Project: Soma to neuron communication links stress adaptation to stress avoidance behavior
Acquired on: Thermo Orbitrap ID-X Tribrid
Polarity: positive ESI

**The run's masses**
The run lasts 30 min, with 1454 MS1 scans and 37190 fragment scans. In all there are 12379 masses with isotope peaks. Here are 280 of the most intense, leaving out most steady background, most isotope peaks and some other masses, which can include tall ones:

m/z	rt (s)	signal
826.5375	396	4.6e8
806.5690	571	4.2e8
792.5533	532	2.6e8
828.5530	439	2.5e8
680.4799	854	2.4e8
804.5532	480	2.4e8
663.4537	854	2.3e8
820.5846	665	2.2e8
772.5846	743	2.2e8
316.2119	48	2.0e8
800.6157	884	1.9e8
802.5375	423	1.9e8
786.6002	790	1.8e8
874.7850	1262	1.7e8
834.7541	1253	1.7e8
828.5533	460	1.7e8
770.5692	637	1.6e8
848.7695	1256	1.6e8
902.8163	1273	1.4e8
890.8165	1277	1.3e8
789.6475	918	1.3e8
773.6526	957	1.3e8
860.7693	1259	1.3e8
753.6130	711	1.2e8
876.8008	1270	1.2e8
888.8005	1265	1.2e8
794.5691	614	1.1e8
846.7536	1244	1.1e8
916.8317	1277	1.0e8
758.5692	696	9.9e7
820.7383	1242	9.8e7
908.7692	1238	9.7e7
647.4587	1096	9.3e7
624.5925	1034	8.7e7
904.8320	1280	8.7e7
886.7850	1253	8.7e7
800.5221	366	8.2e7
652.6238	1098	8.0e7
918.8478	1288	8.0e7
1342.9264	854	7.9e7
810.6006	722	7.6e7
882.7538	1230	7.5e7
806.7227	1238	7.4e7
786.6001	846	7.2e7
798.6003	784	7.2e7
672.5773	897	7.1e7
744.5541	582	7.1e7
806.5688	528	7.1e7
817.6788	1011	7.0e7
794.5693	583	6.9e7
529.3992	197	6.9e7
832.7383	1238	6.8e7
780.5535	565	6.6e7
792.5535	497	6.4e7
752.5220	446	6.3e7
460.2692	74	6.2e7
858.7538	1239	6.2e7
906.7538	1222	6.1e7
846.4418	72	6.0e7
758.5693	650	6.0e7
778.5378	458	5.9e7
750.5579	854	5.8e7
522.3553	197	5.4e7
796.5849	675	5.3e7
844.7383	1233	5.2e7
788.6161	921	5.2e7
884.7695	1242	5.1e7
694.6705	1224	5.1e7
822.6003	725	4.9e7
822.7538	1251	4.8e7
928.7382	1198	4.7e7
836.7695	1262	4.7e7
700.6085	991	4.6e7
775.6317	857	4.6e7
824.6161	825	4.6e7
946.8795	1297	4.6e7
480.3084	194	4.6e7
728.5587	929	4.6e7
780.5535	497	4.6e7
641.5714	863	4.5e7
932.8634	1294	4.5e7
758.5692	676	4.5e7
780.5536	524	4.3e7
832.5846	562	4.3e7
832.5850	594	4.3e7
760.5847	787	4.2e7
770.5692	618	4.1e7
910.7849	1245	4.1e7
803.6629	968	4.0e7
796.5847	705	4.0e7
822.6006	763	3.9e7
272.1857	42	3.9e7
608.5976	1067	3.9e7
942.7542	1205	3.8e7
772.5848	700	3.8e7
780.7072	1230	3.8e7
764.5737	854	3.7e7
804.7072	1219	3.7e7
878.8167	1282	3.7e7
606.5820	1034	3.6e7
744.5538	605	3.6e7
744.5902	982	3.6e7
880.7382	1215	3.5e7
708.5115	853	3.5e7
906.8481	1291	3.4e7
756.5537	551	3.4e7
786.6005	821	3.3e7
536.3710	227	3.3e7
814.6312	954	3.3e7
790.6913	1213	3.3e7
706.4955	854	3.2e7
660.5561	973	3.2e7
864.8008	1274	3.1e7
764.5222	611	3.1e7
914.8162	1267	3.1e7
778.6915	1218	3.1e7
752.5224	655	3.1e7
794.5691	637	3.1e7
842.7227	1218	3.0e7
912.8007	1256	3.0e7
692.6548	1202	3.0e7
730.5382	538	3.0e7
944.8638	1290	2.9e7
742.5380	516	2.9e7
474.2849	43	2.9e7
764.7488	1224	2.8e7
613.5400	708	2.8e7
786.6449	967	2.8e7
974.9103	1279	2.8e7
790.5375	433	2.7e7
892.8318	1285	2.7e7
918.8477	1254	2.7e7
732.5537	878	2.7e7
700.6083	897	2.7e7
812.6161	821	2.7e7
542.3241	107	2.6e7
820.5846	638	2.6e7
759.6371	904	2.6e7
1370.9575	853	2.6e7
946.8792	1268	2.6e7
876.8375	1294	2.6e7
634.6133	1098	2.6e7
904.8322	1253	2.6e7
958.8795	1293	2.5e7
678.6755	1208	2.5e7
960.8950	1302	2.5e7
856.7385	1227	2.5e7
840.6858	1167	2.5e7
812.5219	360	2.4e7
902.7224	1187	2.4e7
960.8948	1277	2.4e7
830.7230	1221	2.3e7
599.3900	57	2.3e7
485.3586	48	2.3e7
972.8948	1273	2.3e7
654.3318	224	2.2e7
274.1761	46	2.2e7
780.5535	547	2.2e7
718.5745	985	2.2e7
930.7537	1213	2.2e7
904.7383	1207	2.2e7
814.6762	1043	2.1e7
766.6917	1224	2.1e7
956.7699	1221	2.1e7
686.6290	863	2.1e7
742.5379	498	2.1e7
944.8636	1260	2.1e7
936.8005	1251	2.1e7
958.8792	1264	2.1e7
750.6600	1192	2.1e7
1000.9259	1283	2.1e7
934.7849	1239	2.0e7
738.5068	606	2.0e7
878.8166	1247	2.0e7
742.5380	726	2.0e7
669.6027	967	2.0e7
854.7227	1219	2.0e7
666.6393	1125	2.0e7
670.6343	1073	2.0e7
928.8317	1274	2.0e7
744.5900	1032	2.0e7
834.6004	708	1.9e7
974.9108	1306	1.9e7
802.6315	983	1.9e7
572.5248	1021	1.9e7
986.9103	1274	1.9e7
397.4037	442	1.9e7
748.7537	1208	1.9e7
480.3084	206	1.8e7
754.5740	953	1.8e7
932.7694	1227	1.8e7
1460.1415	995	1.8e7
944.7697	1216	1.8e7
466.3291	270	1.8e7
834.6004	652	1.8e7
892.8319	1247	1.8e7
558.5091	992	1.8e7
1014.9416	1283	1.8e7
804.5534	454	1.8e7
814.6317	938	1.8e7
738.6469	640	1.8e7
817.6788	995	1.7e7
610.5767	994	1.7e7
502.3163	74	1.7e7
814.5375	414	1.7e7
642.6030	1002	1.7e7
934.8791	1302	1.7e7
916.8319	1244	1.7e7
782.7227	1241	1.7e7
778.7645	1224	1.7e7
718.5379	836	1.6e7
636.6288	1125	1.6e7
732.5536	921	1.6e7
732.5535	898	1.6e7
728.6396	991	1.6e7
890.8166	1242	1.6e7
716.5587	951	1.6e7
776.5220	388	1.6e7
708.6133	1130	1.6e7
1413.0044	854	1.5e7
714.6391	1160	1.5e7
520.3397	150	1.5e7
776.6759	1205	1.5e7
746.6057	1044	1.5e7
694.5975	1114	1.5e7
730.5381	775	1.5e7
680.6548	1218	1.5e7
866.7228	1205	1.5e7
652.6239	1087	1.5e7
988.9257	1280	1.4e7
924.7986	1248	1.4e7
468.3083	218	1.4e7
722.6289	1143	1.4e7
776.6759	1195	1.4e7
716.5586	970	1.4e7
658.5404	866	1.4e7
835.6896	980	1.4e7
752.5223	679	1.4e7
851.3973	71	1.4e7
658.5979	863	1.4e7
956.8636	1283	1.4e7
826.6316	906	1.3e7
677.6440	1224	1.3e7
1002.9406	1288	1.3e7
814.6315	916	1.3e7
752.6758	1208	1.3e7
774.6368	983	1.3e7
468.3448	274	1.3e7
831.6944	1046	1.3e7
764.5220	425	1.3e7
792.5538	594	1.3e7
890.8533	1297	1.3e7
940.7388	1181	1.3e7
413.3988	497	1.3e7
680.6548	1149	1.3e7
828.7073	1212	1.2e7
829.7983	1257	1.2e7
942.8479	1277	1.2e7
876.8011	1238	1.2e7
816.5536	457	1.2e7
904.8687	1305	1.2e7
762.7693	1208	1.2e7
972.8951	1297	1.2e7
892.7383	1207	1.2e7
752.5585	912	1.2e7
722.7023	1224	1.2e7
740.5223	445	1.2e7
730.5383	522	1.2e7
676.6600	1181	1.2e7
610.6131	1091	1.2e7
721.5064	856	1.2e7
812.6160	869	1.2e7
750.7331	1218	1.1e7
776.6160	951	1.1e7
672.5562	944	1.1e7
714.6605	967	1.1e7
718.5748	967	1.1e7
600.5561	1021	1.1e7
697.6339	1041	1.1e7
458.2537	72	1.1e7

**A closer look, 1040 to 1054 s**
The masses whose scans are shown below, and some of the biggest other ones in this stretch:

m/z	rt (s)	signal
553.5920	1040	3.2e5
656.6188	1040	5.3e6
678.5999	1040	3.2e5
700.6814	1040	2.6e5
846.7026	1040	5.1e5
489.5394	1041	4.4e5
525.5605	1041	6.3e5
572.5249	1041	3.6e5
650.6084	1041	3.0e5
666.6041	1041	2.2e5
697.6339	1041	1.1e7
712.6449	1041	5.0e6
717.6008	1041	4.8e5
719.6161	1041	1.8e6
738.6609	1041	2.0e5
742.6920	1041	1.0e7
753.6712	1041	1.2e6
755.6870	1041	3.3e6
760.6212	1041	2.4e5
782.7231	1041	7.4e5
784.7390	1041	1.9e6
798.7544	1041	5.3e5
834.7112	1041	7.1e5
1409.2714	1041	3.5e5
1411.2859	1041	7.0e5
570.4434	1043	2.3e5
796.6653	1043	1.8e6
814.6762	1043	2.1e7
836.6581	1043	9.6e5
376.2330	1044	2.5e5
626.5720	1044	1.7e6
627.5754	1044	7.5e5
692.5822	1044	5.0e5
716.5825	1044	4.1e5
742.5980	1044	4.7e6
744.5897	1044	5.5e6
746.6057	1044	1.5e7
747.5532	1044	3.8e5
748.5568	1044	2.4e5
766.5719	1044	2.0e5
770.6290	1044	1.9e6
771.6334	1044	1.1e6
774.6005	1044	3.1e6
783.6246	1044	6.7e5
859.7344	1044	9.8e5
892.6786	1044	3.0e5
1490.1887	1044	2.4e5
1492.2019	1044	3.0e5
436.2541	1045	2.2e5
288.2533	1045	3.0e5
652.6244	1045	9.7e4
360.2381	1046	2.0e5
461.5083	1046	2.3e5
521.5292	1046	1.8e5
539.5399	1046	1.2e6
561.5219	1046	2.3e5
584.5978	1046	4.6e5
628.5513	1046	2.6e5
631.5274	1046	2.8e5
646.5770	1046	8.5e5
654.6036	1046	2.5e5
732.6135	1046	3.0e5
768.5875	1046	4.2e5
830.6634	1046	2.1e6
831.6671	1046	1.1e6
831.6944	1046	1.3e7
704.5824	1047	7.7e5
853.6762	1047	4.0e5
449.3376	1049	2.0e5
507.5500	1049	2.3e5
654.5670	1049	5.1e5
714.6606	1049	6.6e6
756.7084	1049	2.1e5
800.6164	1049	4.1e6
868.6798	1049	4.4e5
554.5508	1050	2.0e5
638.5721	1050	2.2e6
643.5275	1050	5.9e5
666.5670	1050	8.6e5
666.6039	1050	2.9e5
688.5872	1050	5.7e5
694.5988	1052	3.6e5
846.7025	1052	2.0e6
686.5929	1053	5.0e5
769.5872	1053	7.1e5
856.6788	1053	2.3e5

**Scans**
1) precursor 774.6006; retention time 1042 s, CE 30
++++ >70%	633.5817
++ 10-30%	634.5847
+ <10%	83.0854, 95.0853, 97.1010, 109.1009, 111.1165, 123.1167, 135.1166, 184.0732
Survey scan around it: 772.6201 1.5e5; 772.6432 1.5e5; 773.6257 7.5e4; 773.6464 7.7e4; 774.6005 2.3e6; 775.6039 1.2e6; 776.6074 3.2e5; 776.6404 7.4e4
Ion formula C43H85NO8P+; adduct and structure open. (p = 1.00). Class: Glycerophospholipids.
Peak assignments: 83.0854 C6H11+; 95.0853 C7H11+; 97.1010 C7H13+; 109.1009 C8H13+; 184.0732 C5H15NO4P+; 633.5817 C41H77O4+

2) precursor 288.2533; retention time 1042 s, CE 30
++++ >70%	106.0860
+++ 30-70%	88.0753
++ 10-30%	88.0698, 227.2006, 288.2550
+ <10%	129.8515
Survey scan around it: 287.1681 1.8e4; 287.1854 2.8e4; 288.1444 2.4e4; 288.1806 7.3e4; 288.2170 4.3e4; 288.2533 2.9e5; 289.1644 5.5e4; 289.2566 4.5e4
Lauryl diethanolamide, CCCCCCCCCCCC(=O)N(CCO)CCO or a close isomer (C16H33NO3, [M+H]+). (p = 0.99). Class: Fatty Acyls.
Ranked candidates for C16H33NO3 [M+H]+: Lauryl diethanolamide, CCCCCCCCCCCC(=O)N(CCO)CCO, p=16%; other, p=84%
Peak assignments: 88.0753 C4H10NO+; 106.0860 C4H12NO2+; 227.2006 C14H27O2+; 288.2550 C16H34NO3+ (precursor)

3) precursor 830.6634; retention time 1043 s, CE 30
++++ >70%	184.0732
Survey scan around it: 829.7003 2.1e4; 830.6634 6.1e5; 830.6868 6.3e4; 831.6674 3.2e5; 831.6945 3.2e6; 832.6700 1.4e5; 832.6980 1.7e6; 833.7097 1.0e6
Ion formula C47H93NO8P+; adduct and structure open. (p = 1.00). Class: Glycerophospholipids.
Peak assignments: 184.0732 C5H15NO4P+

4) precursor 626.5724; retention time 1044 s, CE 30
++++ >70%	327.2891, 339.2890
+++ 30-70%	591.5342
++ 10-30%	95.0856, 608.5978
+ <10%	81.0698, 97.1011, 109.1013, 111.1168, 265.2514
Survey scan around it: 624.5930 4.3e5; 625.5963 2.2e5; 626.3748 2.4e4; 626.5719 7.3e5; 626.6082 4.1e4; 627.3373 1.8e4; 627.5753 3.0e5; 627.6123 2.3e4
diacylglycerol; DG 17:0_18:1; C38H72O5; [M+NH4]+. Chain lengths come from the fragments; sn-positions and double-bond positions are open.
Peak assignments: 81.0698 C6H9+; 95.0856 C7H11+; 97.1011 C7H13+; 109.1013 C8H13+; 111.1168 C8H15+; 265.2514 C18H33O+; 327.2891 C20H39O3+; 339.2890 C21H39O3+; 591.5342 C38H71O4+

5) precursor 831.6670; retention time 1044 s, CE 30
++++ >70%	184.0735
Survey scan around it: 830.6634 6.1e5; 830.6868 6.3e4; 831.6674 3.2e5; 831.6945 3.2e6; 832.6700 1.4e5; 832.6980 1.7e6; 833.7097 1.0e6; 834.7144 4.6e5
Lipid PC 39:1 (C47H92NO8P, [M+H]+); chains and positions are not fixed. What was isolated is the M+1 isotope of that ion. (p = 0.92) The spectrum may be mixed.

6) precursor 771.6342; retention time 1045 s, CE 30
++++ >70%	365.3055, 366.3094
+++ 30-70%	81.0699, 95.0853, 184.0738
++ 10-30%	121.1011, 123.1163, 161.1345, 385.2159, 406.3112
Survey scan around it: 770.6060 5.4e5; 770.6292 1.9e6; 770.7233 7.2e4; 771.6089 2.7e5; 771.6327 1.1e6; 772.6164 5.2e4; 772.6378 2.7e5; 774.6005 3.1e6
Small ions: 123.1163 C9H15+, 121.1011 C9H13+, 95.0853 C7H11+, 81.0699 C6H9+.

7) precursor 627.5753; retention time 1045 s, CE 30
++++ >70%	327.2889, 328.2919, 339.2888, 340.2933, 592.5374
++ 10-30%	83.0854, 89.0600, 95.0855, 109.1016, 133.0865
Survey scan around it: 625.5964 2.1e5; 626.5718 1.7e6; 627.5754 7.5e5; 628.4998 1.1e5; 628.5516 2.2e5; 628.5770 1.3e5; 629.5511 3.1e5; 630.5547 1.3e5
Ion formula C38H76NO5+; adduct and structure open. What was isolated is the M+1 isotope of that ion.

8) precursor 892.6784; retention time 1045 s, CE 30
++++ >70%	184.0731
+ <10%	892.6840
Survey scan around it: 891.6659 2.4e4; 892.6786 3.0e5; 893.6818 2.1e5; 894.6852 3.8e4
PC 44:5, C52H94NO8P, [M+H]+; phosphatidylcholine by its class-specific fragments. Only the total of carbons and double bonds is known.
Peak assignments: 184.0731 C5H15NO4P+; 892.6840 C52H95NO8P+ (precursor)

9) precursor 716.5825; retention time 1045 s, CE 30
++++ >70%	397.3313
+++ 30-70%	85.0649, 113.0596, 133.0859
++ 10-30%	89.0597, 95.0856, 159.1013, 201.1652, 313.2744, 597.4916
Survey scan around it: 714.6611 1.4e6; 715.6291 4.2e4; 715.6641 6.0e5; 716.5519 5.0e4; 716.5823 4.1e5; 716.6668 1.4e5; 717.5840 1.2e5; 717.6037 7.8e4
Best ion formula, uncertain: C44H78NO6+.
Peak assignments: 85.0649 C5H9O+; 95.0856 C7H11+; 113.0596 C6H9O2+; 159.1013 C8H15O3+; 397.3313 C24H45O4+

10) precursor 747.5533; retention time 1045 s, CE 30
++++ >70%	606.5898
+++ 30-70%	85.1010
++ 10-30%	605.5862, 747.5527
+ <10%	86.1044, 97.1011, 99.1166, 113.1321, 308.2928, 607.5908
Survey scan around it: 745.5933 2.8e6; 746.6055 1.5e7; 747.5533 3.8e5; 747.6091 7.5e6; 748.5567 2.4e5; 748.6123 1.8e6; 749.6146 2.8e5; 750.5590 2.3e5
Best ion formula, uncertain: C46H76NaO6+. This ion alone may not settle the call. Much of the strong signal is not assigned to this ion. The spectrum may be mixed.

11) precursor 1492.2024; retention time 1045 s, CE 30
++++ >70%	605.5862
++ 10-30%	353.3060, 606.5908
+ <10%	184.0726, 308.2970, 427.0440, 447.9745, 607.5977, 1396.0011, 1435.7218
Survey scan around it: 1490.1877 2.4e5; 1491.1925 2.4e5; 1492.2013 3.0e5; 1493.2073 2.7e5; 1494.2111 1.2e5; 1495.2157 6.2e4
Best ion formula, uncertain: C84H169N2O14P2+. This ion alone may not settle the call. Much of the strong signal is not assigned to this ion.

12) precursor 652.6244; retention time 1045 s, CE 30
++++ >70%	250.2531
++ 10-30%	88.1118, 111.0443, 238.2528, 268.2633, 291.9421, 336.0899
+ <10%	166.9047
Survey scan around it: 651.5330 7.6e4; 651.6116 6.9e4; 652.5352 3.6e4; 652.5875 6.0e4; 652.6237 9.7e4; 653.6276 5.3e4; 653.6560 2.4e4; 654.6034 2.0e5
Best ion formula, uncertain: C41H82NO4+. (p = 0.72).
Peak assignments: 88.1118 C5H14N+; 111.0443 C6H7O2+; 238.2528 C16H32N+; 250.2531 C17H32N+; 268.2633 C17H34NO+

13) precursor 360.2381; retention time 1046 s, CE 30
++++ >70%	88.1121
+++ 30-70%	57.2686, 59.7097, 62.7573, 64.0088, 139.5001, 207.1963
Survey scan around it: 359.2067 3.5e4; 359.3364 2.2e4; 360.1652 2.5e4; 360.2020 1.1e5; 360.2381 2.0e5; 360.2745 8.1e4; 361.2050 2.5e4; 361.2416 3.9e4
Best ion formula, uncertain: C18H34NO6+. This ion alone may not settle the call. Much of the strong signal is not assigned to this ion. The spectrum may be mixed.

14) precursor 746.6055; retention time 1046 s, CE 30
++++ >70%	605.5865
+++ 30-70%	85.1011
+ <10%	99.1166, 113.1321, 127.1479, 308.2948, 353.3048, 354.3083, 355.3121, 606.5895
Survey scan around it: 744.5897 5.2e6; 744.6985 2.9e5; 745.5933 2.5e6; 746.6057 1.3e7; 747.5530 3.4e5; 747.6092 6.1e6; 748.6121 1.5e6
Ion formula C42H85NO7P+; adduct and structure open. (p = 1.00). Class: Glycerophospholipids.
Peak assignments: 85.1011 C6H13+; 99.1166 C7H15+; 308.2948 C20H38NO+; 353.3048 C22H41O3+; 605.5865 C40H77O3+

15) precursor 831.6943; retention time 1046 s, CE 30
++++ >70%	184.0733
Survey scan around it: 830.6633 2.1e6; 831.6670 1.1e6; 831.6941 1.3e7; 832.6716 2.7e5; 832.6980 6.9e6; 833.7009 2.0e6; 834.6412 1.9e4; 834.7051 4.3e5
Likely formula C47H95N2O7P ([M+H]+, ion C47H96N2O7P+). (p = 0.83).
Peak assignments: 184.0733 C5H15NO4P+

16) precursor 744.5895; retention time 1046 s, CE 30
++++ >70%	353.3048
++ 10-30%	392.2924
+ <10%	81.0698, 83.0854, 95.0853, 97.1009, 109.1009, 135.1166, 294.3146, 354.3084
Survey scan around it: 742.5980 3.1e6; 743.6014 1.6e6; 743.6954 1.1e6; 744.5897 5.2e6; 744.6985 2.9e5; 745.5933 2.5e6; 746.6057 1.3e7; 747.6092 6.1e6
Ion formula C42H83NO7P+; adduct and structure open. (p = 1.00). Class: Glycerophospholipids.
Peak assignments: 81.0698 C6H9+; 83.0854 C6H11+; 95.0853 C7H11+; 109.1009 C8H13+; 135.1166 C10H15+; 294.3146 C20H40N+; 353.3048 C22H41O3+; 392.2924 C20H43NO4P+

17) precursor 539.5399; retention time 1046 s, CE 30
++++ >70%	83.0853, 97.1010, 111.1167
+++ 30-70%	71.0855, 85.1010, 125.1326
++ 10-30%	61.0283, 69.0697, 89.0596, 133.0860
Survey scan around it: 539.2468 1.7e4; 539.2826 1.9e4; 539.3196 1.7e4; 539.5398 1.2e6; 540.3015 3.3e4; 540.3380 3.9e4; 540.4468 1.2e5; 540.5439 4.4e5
Likely formula C35H70O3 ([M+H]+, ion C35H71O3+). (p = 0.74).
Ranked candidates for C35H70O3 [M+H]+: CC(=O)OCCCCCCCCCCCCCCCCCCCCCCCCCCCCCCCCCO (in silico), p=15%; other, p=85%
Peak assignments: 61.0283 C2H5O2+; 69.0697 C5H9+; 71.0855 C5H11+; 83.0853 C6H11+; 85.1010 C6H13+; 97.1010 C7H13+; 111.1167 C8H15+; 125.1326 C9H17+

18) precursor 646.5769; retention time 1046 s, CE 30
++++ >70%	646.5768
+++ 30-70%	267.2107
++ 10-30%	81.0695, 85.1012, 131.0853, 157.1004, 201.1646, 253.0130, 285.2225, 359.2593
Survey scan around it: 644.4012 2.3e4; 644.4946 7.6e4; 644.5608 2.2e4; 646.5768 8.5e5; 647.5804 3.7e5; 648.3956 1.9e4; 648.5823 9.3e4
Best ion formula, uncertain: C41H76NO4+.
Peak assignments: 81.0695 C6H9+; 85.1012 C6H13+; 131.0853 C10H11+; 157.1004 C12H13+; 267.2107 C20H27+; 646.5768 C41H76NO4+ (precursor)

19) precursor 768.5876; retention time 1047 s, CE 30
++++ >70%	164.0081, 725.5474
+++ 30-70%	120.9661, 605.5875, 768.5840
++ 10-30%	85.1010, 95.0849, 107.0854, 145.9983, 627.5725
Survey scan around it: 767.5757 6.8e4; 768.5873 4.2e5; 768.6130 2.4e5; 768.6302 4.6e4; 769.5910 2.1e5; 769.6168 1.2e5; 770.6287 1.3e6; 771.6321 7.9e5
Best ion formula, uncertain: C42H84NNaO7P+. (p = 0.88). Class: Glycerophospholipids.
Peak assignments: 85.1010 C6H13+; 95.0849 C7H11+; 107.0854 C8H11+; 145.9983 C2H6NNaO3P+; 164.0081 C2H8NNaO4P+; 768.5840 C42H84NNaO7P+ (precursor)

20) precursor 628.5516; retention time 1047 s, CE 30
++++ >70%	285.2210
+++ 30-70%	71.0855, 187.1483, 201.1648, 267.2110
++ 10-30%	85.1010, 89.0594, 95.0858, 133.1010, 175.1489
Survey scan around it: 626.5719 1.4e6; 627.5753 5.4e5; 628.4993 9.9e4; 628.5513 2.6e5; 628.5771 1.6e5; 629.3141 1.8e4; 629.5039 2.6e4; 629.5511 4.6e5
Small ions: 133.1010 C10H13+, 95.0858 C7H11+, 89.0594 C4H9O2+, 85.1010 C6H13+, 71.0855 C5H11+. Possible markers: 89.0594 (polyethylene glycol unit). The spectrum may be mixed.

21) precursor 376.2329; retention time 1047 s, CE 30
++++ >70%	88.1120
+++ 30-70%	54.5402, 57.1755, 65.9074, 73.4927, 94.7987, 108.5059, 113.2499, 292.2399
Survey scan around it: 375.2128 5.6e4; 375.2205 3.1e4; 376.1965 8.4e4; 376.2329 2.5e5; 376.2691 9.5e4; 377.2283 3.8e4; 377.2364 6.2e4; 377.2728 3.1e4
Best ion formula, uncertain: C18H34NO7+. A better scan would help confirm this. Much of the strong signal is not assigned to this ion.

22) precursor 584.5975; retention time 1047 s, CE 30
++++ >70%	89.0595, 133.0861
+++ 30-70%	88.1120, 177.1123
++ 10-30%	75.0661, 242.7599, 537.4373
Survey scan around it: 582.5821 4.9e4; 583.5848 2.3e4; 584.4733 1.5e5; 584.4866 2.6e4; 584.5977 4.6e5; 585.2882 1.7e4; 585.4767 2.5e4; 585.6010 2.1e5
Best ion formula, uncertain: C37H78NO3+. A better scan would help confirm this. (p = 0.83).
Peak assignments: 88.1120 C5H14N+

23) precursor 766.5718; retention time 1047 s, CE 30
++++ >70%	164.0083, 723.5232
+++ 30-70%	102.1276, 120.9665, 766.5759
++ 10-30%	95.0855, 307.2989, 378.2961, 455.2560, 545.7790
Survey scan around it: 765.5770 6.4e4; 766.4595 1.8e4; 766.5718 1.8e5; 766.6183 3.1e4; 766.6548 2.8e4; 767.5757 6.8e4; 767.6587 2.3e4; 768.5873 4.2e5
Likely formula C42H82NO7P ([M+Na]+, ion C42H82NNaO7P+). (p = 0.78). Class: Glycerophospholipids.
Peak assignments: 95.0855 C7H11+; 102.1276 C6H16N+; 164.0083 C2H8NNaO4P+; 307.2989 C21H39O+; 378.2961 C21H41NNaO3+; 766.5759 C42H82NNaO7P+ (precursor)

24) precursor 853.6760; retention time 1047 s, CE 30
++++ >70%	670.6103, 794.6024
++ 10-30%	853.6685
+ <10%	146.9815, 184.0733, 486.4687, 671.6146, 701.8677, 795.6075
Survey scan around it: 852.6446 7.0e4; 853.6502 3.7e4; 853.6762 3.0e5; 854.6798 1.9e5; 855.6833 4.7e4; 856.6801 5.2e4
Comes out with scan 15, and together they fit one molecule, C47H95N2O7P, as [M+H]+ there and [M+Na]+ here. Lipid SM 42:1;O3 (C47H95N2O7P, [M+Na]+); chains and positions are not fixed. (p = 0.96).
Peak assignments: 146.9815 C2H5NaO4P+; 794.6024 C44H86NNaO7P+; 853.6685 C47H95N2NaO7P+ (precursor)

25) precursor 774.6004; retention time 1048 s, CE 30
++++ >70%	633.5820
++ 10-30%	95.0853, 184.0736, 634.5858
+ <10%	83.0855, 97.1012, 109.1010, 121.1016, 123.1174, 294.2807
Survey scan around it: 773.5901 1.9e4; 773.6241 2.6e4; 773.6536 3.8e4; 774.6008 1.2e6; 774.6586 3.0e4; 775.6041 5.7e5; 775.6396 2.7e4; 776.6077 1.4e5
Ion formula C43H85NO8P+; adduct and structure open. (p = 1.00). Class: Glycerophospholipids.
Peak assignments: 83.0855 C6H11+; 95.0853 C7H11+; 109.1010 C8H13+; 184.0736 C5H15NO4P+; 633.5820 C41H77O4+

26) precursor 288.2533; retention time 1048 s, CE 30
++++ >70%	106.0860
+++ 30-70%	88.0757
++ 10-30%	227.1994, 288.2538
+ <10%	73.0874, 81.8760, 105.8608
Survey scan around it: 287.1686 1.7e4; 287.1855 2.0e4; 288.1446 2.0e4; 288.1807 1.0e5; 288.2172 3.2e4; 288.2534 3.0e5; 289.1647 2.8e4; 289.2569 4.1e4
Lauryl diethanolamide, CCCCCCCCCCCC(=O)N(CCO)CCO or a close isomer (C16H33NO3, [M+H]+). (p = 0.98). Class: Fatty Acyls.
Ranked candidates for C16H33NO3 [M+H]+: Lauryl diethanolamide, CCCCCCCCCCCC(=O)N(CCO)CCO, p=16%; other, p=84%
Peak assignments: 88.0757 C4H10NO+; 106.0860 C4H12NO2+; 227.1994 C14H27O2+; 288.2538 C16H34NO3+ (precursor)

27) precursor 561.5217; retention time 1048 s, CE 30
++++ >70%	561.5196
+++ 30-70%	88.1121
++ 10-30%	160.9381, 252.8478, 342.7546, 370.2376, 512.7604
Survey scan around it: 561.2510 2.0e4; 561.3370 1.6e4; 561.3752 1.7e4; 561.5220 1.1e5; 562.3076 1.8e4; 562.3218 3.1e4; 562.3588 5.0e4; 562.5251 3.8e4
Elutes with scan 17, and the two masses fit one molecule, C35H70O3, as [M+H]+ there and [M+Na]+ here. The ion is then C35H70NaO3+.

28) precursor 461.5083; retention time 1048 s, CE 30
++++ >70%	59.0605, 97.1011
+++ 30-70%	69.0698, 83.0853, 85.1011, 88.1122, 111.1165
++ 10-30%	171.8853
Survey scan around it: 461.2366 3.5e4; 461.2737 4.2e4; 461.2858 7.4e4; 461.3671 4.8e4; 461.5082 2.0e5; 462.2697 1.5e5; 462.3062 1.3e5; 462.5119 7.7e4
Small ions: 111.1165 C8H15+, 97.1011 C7H13+, 88.1122 C5H14N+, 85.1011 C6H13+, 83.0853 C6H11+, 69.0698 C5H9+, 59.0605 C2H7N2+. The spectrum may be mixed.

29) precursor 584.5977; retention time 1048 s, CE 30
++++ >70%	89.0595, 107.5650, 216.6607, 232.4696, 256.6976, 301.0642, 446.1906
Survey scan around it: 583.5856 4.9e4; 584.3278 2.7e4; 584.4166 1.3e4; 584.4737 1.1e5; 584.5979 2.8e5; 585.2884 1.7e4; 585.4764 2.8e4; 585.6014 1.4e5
Best ion formula, uncertain: C37H78NO3+. A better scan would help confirm this. Much of the strong signal is not assigned to this ion.

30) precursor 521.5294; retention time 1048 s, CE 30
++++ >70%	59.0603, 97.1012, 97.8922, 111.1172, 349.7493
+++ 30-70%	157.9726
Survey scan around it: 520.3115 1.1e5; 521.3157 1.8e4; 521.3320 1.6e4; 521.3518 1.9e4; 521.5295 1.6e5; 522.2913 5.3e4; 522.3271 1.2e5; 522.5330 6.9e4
Best ion formula, uncertain: C35H69O2+. This ion alone may not settle the call. Much of the strong signal is not assigned to this ion. The spectrum may be mixed.

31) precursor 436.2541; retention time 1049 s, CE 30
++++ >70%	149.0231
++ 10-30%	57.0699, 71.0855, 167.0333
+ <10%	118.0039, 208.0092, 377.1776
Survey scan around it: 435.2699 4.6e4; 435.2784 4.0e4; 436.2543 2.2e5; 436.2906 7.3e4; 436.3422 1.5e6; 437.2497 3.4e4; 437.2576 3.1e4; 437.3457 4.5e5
Small ions: 167.0333 C8H7O4+, 71.0855 C5H11+, 57.0699 C4H9+. The spectrum may be mixed.

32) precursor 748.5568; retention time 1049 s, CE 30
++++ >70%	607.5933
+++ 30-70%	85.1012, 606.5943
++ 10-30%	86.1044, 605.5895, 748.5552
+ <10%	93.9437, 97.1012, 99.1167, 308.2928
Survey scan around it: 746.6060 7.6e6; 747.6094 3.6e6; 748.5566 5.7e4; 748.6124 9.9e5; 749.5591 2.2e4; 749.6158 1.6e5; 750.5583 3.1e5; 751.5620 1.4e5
Small ions: 99.1167 C7H15+, 97.1012 C7H13+, 85.1012 C6H13+. The spectrum may be mixed.

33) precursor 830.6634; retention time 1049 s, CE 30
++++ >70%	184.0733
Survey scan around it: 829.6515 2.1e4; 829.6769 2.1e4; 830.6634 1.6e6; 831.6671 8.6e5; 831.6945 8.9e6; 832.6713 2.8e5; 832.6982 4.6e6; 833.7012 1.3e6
Ion formula C47H93NO8P+; adduct and structure open. (p = 1.00). Class: Glycerophospholipids.
Peak assignments: 184.0733 C5H15NO4P+

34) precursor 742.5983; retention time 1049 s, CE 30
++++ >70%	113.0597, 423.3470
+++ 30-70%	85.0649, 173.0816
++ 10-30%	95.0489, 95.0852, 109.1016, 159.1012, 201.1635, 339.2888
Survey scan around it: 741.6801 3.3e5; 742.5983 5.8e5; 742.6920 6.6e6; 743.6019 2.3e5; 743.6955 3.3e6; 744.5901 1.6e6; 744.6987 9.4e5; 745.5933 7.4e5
Best ion formula, uncertain: C46H80NO6+. The spectrum may be mixed.
Peak assignments: 85.0649 C5H9O+; 95.0489 C6H7O+; 95.0852 C7H11+; 109.1016 C8H13+; 113.0597 C6H9O2+; 159.1012 C8H15O3+; 201.1635 C15H21+; 339.2888 C21H39O3+; 423.3470 C26H47O4+

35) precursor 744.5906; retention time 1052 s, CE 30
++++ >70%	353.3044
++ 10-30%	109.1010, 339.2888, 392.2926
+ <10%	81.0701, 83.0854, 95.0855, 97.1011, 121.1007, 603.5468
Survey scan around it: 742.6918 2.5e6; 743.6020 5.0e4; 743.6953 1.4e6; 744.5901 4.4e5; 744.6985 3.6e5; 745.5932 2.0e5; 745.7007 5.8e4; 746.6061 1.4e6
Appears at about the same time as scan 23, and together they fit one molecule, C42H82NO7P, as [M+Na]+ there and [M+H]+ here. So this ion is probably C42H83NO7P+.
Peak assignments: 81.0701 C6H9+; 83.0854 C6H11+; 95.0855 C7H11+; 97.1011 C7H13+; 109.1010 C8H13+; 121.1007 C9H13+; 339.2888 C21H39O3+; 353.3044 C22H41O3+; 392.2926 C20H43NO4P+; 603.5468 C36H76O4P+

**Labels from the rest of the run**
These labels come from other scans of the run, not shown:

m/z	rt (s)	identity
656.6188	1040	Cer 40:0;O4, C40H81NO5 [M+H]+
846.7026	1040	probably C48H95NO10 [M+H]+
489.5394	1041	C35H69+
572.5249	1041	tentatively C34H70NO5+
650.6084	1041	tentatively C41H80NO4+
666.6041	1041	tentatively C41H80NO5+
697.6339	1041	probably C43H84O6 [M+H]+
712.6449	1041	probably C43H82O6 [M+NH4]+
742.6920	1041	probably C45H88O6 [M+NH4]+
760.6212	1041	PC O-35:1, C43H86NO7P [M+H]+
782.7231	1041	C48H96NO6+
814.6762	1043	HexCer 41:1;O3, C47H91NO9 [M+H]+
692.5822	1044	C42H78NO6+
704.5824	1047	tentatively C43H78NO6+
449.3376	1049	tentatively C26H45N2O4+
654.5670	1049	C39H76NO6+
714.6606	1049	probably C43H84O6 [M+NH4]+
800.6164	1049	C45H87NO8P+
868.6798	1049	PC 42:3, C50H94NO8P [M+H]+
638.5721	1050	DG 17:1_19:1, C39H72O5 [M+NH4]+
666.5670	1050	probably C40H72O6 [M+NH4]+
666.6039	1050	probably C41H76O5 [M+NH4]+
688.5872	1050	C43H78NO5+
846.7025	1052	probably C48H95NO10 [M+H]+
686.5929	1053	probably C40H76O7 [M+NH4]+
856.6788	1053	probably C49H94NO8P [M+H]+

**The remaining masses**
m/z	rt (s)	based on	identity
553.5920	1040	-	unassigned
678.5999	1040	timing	probably [M+Na]+ of the molecule that gives 656.6188 (Cer 40:0;O4)
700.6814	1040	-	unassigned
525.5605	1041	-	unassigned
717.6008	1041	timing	probably [M+Na]+ of the molecule that gives 712.6449 (C43H82O6)
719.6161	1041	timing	probably [M+Na]+ of the molecule that gives 697.6339 (C43H84O6)
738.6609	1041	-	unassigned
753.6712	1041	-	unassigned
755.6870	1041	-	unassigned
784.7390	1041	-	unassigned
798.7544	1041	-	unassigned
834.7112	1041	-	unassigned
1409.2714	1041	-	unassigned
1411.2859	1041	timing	probably [2M+NH4]+ of the molecule that gives 697.6339 (C43H84O6)
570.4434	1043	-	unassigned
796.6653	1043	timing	probably [M+H-H2O]+ of the molecule that gives 814.6762 (HexCer 41:1;O3)
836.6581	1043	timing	probably [M+Na]+ of the molecule that gives 814.6762 (HexCer 41:1;O3)
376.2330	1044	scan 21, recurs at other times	tentatively C18H34NO7+ (the spectrum may be mixed) (perhaps background, or a peak's tail)
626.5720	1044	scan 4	DG 17:0_18:1, C38H72O5 [M+NH4]+
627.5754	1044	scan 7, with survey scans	probably an isotope peak of 626.5720
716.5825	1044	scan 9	tentatively C44H78NO6+
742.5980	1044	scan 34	tentatively C46H80NO6+ (the spectrum may be mixed)
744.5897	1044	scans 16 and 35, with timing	probably [M+H]+ of the molecule that gives 766.5719 (C42H82NO7P)
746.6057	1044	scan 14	C42H85NO7P+
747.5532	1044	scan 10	tentatively C46H76NaO6+ (the spectrum may be mixed)
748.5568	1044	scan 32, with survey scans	probably an isotope peak of 747.5532
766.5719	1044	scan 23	probably C42H82NO7P [M+Na]+
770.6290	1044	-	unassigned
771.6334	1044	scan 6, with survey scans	probably an isotope peak of 770.6290
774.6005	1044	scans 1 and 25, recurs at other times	C43H85NO8P+ (perhaps background, or a peak's tail)
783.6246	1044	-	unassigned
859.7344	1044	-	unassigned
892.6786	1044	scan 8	PC 44:5, C52H94NO8P [M+H]+
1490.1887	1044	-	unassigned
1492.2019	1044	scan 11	tentatively C84H169N2O14P2+ (the spectrum may be mixed)
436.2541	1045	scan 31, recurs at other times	unassigned (perhaps background, or a peak's tail)
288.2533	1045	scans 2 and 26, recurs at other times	Lauryl diethanolamide or an isomer, C16H33NO3 [M+H]+, usually a lab contaminant (perhaps background, or a peak's tail)
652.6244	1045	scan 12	tentatively C41H82NO4+
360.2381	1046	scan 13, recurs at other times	tentatively C18H34NO6+ (the spectrum may be mixed) (perhaps background, or a peak's tail)
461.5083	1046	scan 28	unassigned
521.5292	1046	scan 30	tentatively C35H69O2+ (the spectrum may be mixed)
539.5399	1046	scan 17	probably C35H70O3 [M+H]+
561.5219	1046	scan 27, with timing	probably [M+Na]+ of the molecule that gives 539.5399 (C35H70O3)
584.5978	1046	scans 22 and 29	tentatively C37H78NO3+
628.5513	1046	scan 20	unassigned
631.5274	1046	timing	probably [M+Na]+ of the molecule that gives 626.5720 (DG 17:0_18:1)
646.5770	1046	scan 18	tentatively C41H76NO4+
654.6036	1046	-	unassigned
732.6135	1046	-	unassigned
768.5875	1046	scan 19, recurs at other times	tentatively C42H84NNaO7P+ (perhaps background, or a peak's tail)
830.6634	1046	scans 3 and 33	C47H93NO8P+
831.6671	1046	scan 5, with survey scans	probably an isotope peak of 830.6634
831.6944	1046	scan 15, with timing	probably [M+H]+ of the molecule that gives 853.6762 (SM 42:1;O3)
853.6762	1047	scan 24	SM 42:1;O3, C47H95N2O7P [M+Na]+
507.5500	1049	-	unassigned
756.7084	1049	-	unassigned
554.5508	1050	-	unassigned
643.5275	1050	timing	probably [M+Na]+ of the molecule that gives 638.5721 (DG 17:1_19:1)
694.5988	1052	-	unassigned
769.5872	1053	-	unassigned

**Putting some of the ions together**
- At 1040 s, 2 masses probably come from one molecule, Cer 40:0;O4 (C40H81NO5): 656.6188 [M+H]+ and 678.5999 [M+Na]+.
- At 1041 s, 3 masses probably come from one molecule, C43H84O6: 697.6339 [M+H]+, 719.6161 [M+Na]+ and 1411.2859 [2M+NH4]+.
- At 1041 s, 2 masses probably come from one molecule, C43H82O6: 712.6449 [M+NH4]+ and 717.6008 [M+Na]+.
- At 1043 s, 3 masses probably come from one molecule, HexCer 41:1;O3 (C47H91NO9): 814.6762 [M+H]+, 836.6581 [M+Na]+ and 796.6653 [M+H-H2O]+.
- At 1044 s, 2 masses probably come from one molecule, DG 17:0_18:1 (C38H72O5): 626.5720 [M+NH4]+ and 631.5274 [M+Na]+.
- At 1044 s, 2 masses probably come from one molecule, C42H82NO7P: 766.5719 [M+Na]+ and 744.5897 [M+H]+.
- At 1046 s, 2 masses probably come from one molecule, C35H70O3: 539.5399 [M+H]+ and 561.5219 [M+Na]+.
- At 1047 s, 2 masses probably come from one molecule, SM 42:1;O3 (C47H95N2O7P): 853.6762 [M+Na]+ and 831.6944 [M+H]+.
- At 1050 s, 2 masses probably come from one molecule, DG 17:1_19:1 (C39H72O5): 638.5721 [M+NH4]+ and 643.5275 [M+Na]+.